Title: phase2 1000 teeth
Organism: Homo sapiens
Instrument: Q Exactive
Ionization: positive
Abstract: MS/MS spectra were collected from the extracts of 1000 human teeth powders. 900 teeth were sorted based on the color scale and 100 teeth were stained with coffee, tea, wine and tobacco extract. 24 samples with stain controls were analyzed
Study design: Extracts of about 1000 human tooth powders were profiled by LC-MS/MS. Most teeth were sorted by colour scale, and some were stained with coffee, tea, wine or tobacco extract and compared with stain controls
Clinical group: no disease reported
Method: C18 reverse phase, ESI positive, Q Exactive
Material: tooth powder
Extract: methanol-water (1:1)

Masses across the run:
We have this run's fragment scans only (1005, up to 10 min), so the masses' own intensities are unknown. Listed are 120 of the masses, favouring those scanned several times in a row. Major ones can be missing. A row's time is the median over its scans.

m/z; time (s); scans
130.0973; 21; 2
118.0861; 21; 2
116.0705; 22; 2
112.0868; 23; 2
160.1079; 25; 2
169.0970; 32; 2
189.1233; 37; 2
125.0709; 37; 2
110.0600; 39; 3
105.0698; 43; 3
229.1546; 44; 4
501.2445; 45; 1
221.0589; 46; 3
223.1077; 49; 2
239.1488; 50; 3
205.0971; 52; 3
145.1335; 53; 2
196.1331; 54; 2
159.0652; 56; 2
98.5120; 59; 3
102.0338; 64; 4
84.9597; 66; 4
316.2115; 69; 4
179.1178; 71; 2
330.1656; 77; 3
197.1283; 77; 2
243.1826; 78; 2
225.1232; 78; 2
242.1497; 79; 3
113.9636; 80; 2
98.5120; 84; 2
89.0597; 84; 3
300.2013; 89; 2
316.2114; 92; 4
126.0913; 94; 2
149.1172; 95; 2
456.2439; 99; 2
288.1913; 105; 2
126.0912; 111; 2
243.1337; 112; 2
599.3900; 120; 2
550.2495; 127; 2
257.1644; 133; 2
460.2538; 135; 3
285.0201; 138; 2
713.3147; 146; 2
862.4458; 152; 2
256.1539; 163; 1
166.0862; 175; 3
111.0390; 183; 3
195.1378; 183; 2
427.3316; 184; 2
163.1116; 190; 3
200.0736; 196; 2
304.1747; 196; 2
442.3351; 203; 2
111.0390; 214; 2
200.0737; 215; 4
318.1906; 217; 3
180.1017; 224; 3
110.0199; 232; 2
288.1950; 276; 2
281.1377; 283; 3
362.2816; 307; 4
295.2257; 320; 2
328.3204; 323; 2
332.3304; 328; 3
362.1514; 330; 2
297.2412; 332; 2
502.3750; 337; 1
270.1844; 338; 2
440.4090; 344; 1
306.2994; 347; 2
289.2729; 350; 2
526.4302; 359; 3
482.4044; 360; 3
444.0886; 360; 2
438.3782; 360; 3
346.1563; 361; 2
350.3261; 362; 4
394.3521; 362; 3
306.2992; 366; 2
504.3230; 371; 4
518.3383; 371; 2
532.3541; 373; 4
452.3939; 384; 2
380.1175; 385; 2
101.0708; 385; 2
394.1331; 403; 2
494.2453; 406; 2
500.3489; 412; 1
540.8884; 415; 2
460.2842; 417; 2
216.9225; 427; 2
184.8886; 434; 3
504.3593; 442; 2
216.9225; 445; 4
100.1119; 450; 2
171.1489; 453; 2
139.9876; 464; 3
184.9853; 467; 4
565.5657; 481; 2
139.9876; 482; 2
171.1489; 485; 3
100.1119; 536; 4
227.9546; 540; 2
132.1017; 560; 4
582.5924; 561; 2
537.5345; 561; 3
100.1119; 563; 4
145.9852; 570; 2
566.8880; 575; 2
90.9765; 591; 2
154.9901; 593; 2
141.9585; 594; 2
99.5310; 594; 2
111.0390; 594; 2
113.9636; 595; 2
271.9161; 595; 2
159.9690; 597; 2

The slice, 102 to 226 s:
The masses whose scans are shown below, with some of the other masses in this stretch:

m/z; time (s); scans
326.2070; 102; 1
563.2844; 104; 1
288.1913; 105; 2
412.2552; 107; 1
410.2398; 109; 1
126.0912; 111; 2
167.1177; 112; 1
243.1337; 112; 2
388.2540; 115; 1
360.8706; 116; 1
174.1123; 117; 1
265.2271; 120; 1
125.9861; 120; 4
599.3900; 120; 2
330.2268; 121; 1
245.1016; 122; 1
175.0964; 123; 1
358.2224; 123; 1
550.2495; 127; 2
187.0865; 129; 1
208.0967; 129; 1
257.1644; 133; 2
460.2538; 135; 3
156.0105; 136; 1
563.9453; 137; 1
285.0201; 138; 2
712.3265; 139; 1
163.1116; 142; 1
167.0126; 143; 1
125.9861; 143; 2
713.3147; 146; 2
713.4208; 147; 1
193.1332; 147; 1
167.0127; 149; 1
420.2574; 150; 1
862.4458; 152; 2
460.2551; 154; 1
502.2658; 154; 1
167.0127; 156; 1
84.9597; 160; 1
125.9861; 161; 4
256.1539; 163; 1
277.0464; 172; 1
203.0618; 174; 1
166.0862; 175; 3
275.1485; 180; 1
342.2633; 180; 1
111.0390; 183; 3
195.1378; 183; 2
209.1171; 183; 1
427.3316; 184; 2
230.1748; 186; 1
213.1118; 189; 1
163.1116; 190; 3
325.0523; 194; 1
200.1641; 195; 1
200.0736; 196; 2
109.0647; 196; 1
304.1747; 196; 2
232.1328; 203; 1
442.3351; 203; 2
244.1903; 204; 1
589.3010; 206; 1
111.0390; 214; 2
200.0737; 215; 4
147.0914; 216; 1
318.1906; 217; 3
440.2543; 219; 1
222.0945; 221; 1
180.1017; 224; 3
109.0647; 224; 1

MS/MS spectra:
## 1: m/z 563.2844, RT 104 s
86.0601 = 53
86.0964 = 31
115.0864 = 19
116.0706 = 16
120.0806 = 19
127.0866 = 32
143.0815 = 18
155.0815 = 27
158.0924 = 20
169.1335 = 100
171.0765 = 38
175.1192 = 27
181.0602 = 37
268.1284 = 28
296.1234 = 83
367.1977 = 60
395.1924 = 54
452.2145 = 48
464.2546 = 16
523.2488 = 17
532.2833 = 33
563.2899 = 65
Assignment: Fragments with one fitting formula: 171.0765 C7H11N2O3+, 169.1335 C9H17N2O+, 155.0815 C7H11N2O2+, 143.0815 C6H11N2O2+, 127.0866 C6H11N2O+, 120.0806 C8H10N+, 116.0706 C5H10NO2+, 115.0864 C5H11N2O+, 86.0964 C5H12N+, 86.0601 C4H8NO+. Often a marker: 120.0806 (phenylalanine immonium), 86.0964 (leucine or isoleucine immonium); isomers are possible.

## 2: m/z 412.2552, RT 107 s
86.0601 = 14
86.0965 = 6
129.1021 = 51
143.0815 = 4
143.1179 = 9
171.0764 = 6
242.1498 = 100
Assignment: Ion formula probably C19H34N5O5+. This ion alone may not settle the call. Confidence 0.64.
Peak formulas, by exact mass:
  m/z 86.0601 C4H8NO+
  m/z 86.0965 C5H12N+
  m/z 129.1021 C6H13N2O+
  m/z 143.1179 C7H15N2O+
  m/z 171.0764 C7H11N2O3+
  m/z 242.1498 C11H20N3O3+ (C8H14N2O2 lost)

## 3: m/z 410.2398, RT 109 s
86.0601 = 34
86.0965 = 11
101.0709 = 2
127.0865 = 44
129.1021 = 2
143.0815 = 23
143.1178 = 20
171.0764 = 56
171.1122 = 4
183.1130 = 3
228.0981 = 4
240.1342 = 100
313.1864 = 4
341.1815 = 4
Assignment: C19H32N5O5+; most likely C19H31N5O5 as [M+H]+. No structure assigned. Confidence 0.78. Class: Carboxylic acids and derivatives.
Peak formulas, by exact mass:
  m/z 86.0601 C4H8NO+
  m/z 86.0965 C5H12N+
  m/z 127.0865 C6H11N2O+
  m/z 143.0815 C6H11N2O2+
  m/z 143.1178 C7H15N2O+
  m/z 171.0764 C7H11N2O3+
  m/z 228.0981 C9H14N3O4+ (C10H18N2O lost)
  m/z 240.1342 C11H18N3O3+ (C8H14N2O2 lost)
  m/z 313.1864 C14H25N4O4+ (C5H7NO lost)
  m/z 341.1815 C15H25N4O5+ (C4H7N lost)

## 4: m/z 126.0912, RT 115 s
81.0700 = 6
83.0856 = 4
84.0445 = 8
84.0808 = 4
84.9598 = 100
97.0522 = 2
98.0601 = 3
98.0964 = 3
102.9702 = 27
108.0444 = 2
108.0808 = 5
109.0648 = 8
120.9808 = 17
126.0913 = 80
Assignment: Ion formula C7H12NO+; adduct and structure open. Some main peaks are unassigned, so the spectrum may be mixed.

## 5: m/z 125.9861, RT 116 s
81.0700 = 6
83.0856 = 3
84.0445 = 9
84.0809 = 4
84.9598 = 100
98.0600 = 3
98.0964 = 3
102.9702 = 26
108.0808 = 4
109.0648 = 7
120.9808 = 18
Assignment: Reads as calcium adduct ion (CaC3H4NO2+). Confidence 0.65.

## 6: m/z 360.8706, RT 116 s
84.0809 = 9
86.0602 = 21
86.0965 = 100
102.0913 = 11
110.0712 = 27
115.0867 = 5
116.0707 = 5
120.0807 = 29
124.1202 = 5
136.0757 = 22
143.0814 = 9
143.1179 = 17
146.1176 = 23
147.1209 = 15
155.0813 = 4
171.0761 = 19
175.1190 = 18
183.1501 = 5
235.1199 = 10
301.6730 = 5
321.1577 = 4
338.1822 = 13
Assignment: Fragments with one fitting formula: 146.1176 C7H16NO2+, 143.1179 C7H15N2O+, 143.0814 C6H11N2O2+, 136.0757 C8H10NO+, 120.0807 C8H10N+, 110.0712 C5H8N3+, 102.0913 C5H12NO+, 86.0965 C5H12N+, 86.0602 C4H8NO+, 84.0809 C5H10N+. Often a marker: 136.0757 (tyrosine immonium), 120.0807 (phenylalanine immonium), 110.0712 (histidine immonium); isomers are possible.

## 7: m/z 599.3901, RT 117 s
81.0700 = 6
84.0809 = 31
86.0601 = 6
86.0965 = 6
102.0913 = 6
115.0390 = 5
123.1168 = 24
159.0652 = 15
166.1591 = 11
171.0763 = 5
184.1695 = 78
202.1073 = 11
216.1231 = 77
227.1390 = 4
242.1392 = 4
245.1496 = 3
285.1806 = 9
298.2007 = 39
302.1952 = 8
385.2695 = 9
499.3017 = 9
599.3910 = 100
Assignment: Ion formula probably C31H55N2O9+. Confidence 0.67.
Peak formulas, by exact mass:
  m/z 81.0700 C6H9+
  m/z 84.0809 C5H10N+
  m/z 86.0601 C4H8NO+
  m/z 86.0965 C5H12N+
  m/z 102.0913 C5H12NO+
  m/z 115.0390 C5H7O3+
  m/z 123.1168 C9H15+
  m/z 159.0652 C7H11O4+
  m/z 166.1591 C11H20N+
  m/z 171.0763 C7H11N2O3+
  m/z 184.1695 C11H22NO+
  m/z 202.1073 C9H16NO4+
  m/z 216.1231 C10H18NO4+
  m/z 227.1390 C11H19N2O3+
  m/z 242.1392 C12H20NO4+
  m/z 245.1496 C11H21N2O4+
  m/z 285.1806 C14H25N2O4+
  m/z 298.2007 C16H28NO4+
  m/z 302.1952 C15H28NO5+
  m/z 385.2695 C20H37N2O5+
  m/z 499.3017 C25H43N2O8+ (C6H12O lost)
  m/z 599.3910 precursor

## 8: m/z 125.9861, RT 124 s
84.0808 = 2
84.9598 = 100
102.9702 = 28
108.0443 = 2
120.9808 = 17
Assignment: Reads as calcium adduct ion (CaC3H4NO2+). Confidence 0.65.

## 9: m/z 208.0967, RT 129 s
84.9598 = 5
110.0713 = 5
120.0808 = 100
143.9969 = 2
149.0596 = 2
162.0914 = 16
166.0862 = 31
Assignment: [M+H]+, C11H13NO3, CC(=O)NC(Cc1ccccc1)C(=O)O, N-acetylphenylalanine [level 2]. Class: Organic acids and derivatives / Carboxylic acids and derivatives.
Peak formulas, by exact mass:
  m/z 120.0808 C8H10N+ phenylalanine immonium
  m/z 149.0596 C9H9O2+ (*C(Cc1ccccc1)C(=O)O)
  m/z 162.0914 C10H12NO+ (CH2O2 lost)
  m/z 166.0862 C9H12NO2+ (C2H2O lost)

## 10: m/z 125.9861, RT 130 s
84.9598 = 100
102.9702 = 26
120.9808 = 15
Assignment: Reads as calcium adduct ion (CaC3H4NO2+). Confidence 0.65.

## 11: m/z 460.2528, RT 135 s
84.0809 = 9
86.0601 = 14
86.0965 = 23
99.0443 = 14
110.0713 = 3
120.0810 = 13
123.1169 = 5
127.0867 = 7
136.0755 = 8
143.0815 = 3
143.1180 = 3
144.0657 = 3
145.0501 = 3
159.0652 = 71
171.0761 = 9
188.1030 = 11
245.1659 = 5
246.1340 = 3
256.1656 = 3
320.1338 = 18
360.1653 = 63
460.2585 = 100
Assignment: Fragments with one fitting formula: 171.0761 C7H11N2O3+, 127.0867 C6H11N2O+, 123.1169 C9H15+, 120.0810 C8H10N+, 99.0443 C5H7O2+, 86.0965 C5H12N+, 86.0601 C4H8NO+, 84.0809 C5H10N+. Often a marker: 120.0810 (phenylalanine immonium), 86.0965 (leucine or isoleucine immonium); isomers are possible.

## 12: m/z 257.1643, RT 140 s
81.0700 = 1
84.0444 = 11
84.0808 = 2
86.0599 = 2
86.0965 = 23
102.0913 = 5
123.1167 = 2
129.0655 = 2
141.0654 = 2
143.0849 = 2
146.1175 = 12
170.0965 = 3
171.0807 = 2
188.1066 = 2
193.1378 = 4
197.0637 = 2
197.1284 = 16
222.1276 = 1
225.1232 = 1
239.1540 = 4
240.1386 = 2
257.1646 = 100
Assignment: C16H21N2O+; most likely C16H20N2O as [M+H]+. No structure assigned. Confidence 0.77.
Peak formulas, by exact mass:
  m/z 81.0700 C6H9+ (C10H12N2O lost)
  m/z 84.0444 C4H6NO+ (C12H15N lost)
  m/z 84.0808 C5H10N+ (C11H11NO lost)
  m/z 86.0599 C4H8NO+ (C12H13N lost)
  m/z 86.0965 C5H12N+ (C11H9NO lost)
  m/z 102.0913 C5H12NO+ (C11H9N lost)
  m/z 123.1167 C9H15+ (C7H6N2O lost)
  m/z 143.0849 C11H11+ (C5H10N2O lost)
  m/z 170.0965 C12H12N+ (C4H9NO lost)
  m/z 171.0807 C12H11O+ (C4H10N2 lost)
  m/z 188.1066 C12H14NO+ (C4H7N lost)
  m/z 222.1276 C16H16N+ (H2O + NH3 lost)
  m/z 239.1540 C16H19N2+ (H2O lost)
  m/z 240.1386 C16H18NO+ (NH3 lost)
  m/z 257.1646 precursor

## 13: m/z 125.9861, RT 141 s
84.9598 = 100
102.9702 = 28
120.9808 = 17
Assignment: Reads as calcium adduct ion (CaC3H4NO2+). Confidence 0.65.

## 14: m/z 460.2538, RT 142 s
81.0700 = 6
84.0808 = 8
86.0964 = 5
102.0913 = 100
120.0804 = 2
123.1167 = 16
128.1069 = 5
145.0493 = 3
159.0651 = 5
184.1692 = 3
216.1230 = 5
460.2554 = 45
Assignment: Ion formula probably C22H38NO9+. This scan alone may not settle the call. Confidence 0.77.
Peak formulas, by exact mass:
  m/z 81.0700 C6H9+
  m/z 84.0808 C5H10N+
  m/z 86.0964 C5H12N+
  m/z 102.0913 C5H12NO+
  m/z 123.1167 C9H15+
  m/z 128.1069 C7H14NO+
  m/z 159.0651 C7H11O4+
  m/z 216.1230 C10H18NO4+
  m/z 460.2554 precursor

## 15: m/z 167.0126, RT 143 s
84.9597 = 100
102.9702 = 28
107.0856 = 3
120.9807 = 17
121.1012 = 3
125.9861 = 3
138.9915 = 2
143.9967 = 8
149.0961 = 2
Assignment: Likely inorganic or metal-containing ion. Confidence 0.80.

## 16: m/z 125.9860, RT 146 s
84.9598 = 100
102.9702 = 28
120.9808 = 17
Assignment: Reads as calcium adduct ion (CaC3H4NO2+). Confidence 0.65.

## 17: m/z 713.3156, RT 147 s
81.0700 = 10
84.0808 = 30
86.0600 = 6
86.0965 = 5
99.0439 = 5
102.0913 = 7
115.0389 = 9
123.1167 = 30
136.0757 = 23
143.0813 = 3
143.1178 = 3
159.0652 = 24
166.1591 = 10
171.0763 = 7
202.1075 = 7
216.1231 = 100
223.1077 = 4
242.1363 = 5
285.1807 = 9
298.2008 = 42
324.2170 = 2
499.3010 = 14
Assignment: C34H45N6O11+; most likely C34H44N6O11 as [M+H]+. No structure assigned. This scan alone may not settle the call. Confidence 0.74.
Structure candidates for C34H44N6O11 [M+H]+, most likely first:
  CC(C)CC(NC(=O)C1CCC(=O)N1)C(=O)NC(CO)C(=O)NC(Cc1ccc(O)cc1)C(=O)NCC(=O)NC(Cc1ccc(O)cc1)C(=O)O (in silico) 11%
  not listed 89%
Peak formulas, by exact mass:
  m/z 81.0700 C6H9+
  m/z 84.0808 C5H10N+
  m/z 86.0600 C4H8NO+
  m/z 86.0965 C5H12N+
  m/z 99.0439 C5H7O2+
  m/z 102.0913 C5H12NO+
  m/z 115.0389 C5H7O3+
  m/z 123.1167 C9H15+
  m/z 136.0757 C8H10NO+
  m/z 159.0652 C7H11O4+
  m/z 166.1591 C11H20N+
  m/z 171.0763 C7H11N2O3+
  m/z 202.1075 C9H16NO4+
  m/z 216.1231 C10H18NO4+
  m/z 298.2008 C16H28NO4+

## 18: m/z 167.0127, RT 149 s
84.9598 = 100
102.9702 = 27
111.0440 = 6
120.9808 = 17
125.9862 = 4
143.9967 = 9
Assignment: Likely inorganic or metal-containing ion. Confidence 0.80.

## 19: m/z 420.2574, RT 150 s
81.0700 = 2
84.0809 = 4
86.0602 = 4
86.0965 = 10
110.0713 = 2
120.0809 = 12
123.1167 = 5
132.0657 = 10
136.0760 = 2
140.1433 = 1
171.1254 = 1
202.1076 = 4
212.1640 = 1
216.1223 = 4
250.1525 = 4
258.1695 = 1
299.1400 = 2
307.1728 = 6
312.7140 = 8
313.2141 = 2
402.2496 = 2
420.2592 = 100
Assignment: Ion formula probably C19H35N5NaO4+. This ion alone may not settle the call. Confidence 0.78.
Peak formulas, by exact mass:
  m/z 81.0700 C6H9+
  m/z 84.0809 C5H10N+
  m/z 86.0602 C4H8NO+
  m/z 86.0965 C5H12N+
  m/z 110.0713 C5H8N3+
  m/z 120.0809 C8H10N+
  m/z 123.1167 C9H15+
  m/z 132.0657 C5H10NO3+
  m/z 136.0760 C8H10NO+
  m/z 140.1433 C9H18N+
  m/z 212.1640 C12H22NO2+
  m/z 250.1525 C11H21N3NaO2+ (C8H14N2O2 lost)
  m/z 307.1728 C13H24N4NaO3+ (C6H11NO lost)
  m/z 420.2592 precursor

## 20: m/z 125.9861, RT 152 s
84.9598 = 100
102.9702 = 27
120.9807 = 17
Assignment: Reads as calcium adduct ion (CaC3H4NO2+). Confidence 0.65.

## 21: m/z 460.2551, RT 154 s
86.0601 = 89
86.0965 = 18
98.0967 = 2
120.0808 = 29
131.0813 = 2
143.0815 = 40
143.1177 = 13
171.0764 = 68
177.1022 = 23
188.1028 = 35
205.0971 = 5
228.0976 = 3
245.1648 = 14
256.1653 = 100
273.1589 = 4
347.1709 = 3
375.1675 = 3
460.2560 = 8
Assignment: Ion formula probably C23H34N5O5+. Confidence 0.79.
Peak formulas, by exact mass:
  m/z 86.0601 C4H8NO+
  m/z 86.0965 C5H12N+
  m/z 120.0808 C8H10N+
  m/z 143.0815 C6H11N2O2+
  m/z 143.1177 C7H15N2O+
  m/z 171.0764 C7H11N2O3+
  m/z 177.1022 C10H13N2O+
  m/z 188.1028 C7H14N3O3+
  m/z 205.0971 C11H13N2O2+
  m/z 245.1648 C15H21N2O+
  m/z 256.1653 C12H22N3O3+
  m/z 460.2560 precursor

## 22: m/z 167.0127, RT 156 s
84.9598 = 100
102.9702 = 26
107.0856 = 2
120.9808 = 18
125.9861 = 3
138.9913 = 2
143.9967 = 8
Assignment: Likely inorganic or metal-containing ion. Confidence 0.80.

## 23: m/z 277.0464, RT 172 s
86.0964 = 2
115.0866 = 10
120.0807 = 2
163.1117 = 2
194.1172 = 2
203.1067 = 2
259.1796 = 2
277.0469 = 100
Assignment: Formula candidates: C13H13N2OS2+, score 0.27.

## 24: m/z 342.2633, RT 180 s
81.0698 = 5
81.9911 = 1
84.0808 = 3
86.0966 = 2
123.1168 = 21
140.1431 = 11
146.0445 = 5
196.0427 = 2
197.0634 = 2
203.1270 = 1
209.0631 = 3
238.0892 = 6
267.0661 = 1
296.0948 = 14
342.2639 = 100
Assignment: Ion formula probably C19H36NO4+. Confidence 0.87.
Peak formulas, by exact mass:
  m/z 81.0698 C6H9+
  m/z 84.0808 C5H10N+
  m/z 86.0966 C5H12N+
  m/z 123.1168 C9H15+
  m/z 140.1431 C9H18N+
  m/z 146.0445 C5H8NO4+ (C14H28 lost)
  m/z 203.1270 C10H19O4+ (C9H17N lost)
  m/z 342.2639 precursor

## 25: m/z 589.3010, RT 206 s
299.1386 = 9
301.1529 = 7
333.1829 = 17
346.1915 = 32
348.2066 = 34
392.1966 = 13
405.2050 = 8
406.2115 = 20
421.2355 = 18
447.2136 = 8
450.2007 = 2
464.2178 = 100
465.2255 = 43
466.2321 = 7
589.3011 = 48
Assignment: C33H41N4O6+; most likely C33H40N4O6 as [M+H]+. No structure assigned. Confidence 0.84. Class: Tetrapyrroles and derivatives.
Structure candidates for C33H40N4O6 [M+H]+, most likely first:
  CC=C1C(=CC2=NC(=Cc3[nH]c(CC4NC(=O)C(CC)=C4C)c(C)c3CCC(=O)O)C(CCC(=O)O)=C2C)NC(=O)C1C (in silico) 10%
  not listed 90%
Peak formulas, by exact mass:
  m/z 299.1386 C17H19N2O3+
  m/z 333.1829 C21H23N3O+•
  m/z 346.1915 C22H24N3O+
  m/z 348.2066 C22H26N3O+
  m/z 392.1966 C23H26N3O3+ (C10H15NO3 lost)
  m/z 405.2050 C26H29O4+ (C7H12N4O2 lost)
  m/z 406.2115 C24H28N3O3+ (C9H13NO3 lost)
  m/z 464.2178 C26H30N3O5+ (C7H11NO lost)
  m/z 466.2321 C26H32N3O5+ (C7H9NO lost)
  m/z 589.3011 precursor

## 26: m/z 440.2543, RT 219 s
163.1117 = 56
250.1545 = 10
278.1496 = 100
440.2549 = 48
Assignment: Ion formula probably C25H34N3O4+. Confidence 0.84.
Peak formulas, by exact mass:
  m/z 163.1117 C11H15O+
  m/z 250.1545 C13H20N3O2+ (C12H14O2 lost)
  m/z 278.1496 C14H20N3O3+ (C11H14O lost)
  m/z 440.2549 precursor

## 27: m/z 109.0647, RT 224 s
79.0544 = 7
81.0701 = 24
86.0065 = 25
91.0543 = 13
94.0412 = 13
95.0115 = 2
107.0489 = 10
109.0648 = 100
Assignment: C7H9O+; most likely C7H8O as [M+H]+. No structure assigned. Confidence 1.00. Class: Phenols.
Structure candidates for C7H8O [M+H]+, most likely first:
  O-Cresol, Cc1ccccc1O 11%
  p-cresol, Cc1ccc(O)cc1 6%
  Cc1cccc(O)c1 4%
  not listed 79%
Peak formulas, by exact mass:
  m/z 79.0544 C6H7+ (CH2O lost)
  m/z 81.0701 C6H9+ (CO lost)
  m/z 91.0543 C7H7+ (H2O lost)
  m/z 94.0412 C6H6O+•
  m/z 109.0648 precursor

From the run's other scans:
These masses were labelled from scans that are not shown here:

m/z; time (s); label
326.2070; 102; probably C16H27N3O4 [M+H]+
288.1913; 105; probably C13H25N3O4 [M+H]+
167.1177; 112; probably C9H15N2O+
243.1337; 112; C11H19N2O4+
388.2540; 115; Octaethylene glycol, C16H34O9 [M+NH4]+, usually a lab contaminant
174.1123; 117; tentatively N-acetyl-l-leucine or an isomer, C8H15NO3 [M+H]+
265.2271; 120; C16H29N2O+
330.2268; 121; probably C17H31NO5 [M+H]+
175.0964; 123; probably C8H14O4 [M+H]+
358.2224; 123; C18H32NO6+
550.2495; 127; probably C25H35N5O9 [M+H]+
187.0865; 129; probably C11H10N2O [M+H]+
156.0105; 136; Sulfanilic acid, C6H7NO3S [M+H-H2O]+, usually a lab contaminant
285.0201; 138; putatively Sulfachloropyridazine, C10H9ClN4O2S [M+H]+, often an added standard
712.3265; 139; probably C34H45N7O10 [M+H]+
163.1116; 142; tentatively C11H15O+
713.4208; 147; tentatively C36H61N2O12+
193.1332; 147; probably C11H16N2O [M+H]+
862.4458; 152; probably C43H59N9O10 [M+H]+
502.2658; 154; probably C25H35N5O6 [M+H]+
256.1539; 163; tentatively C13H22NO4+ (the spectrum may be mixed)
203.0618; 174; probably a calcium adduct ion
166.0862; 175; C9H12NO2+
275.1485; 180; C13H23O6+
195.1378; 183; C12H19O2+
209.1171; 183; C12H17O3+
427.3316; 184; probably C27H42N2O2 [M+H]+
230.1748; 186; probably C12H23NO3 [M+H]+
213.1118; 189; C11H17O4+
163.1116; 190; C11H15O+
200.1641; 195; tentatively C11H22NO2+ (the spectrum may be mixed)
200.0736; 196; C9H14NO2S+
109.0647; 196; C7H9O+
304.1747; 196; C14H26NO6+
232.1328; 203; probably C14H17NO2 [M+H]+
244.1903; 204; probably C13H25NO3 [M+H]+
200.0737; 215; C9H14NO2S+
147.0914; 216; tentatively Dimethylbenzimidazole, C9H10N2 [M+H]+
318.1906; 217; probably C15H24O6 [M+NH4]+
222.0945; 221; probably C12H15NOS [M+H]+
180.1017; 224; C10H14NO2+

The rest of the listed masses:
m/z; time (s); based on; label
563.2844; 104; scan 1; not assigned
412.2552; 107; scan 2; tentatively C19H34N5O5+
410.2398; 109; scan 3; probably C19H31N5O5 [M+H]+
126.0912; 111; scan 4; probably C7H12NO+ (the spectrum may be mixed)
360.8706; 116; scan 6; not assigned
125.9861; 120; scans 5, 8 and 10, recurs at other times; probably a calcium adduct ion (perhaps background, or a peak's tail)
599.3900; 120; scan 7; tentatively C31H55N2O9+
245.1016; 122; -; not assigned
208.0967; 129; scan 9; putatively N-acetylphenylalanine, C11H13NO3 [M+H]+
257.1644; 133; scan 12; probably C16H20N2O [M+H]+
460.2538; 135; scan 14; tentatively C22H38NO9+
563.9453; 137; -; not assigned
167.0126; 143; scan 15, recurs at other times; probably an inorganic or metal-containing ion (perhaps background, or a peak's tail)
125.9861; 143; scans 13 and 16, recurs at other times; probably a calcium adduct ion (perhaps background, or a peak's tail)
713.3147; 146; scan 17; probably C34H44N6O11 [M+H]+
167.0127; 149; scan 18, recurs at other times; probably an inorganic or metal-containing ion (perhaps background, or a peak's tail)
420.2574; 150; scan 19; tentatively C19H35N5NaO4+
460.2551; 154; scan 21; tentatively C23H34N5O5+
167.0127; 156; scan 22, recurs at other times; probably an inorganic or metal-containing ion (perhaps background, or a peak's tail)
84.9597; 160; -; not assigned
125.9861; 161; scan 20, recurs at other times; probably a calcium adduct ion (perhaps background, or a peak's tail)
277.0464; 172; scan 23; not assigned
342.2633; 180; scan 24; tentatively C19H36NO4+
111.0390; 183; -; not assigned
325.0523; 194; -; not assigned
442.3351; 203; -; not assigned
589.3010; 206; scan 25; probably C33H40N4O6 [M+H]+
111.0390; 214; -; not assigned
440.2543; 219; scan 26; tentatively C25H34N3O4+
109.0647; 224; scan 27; probably C7H8O [M+H]+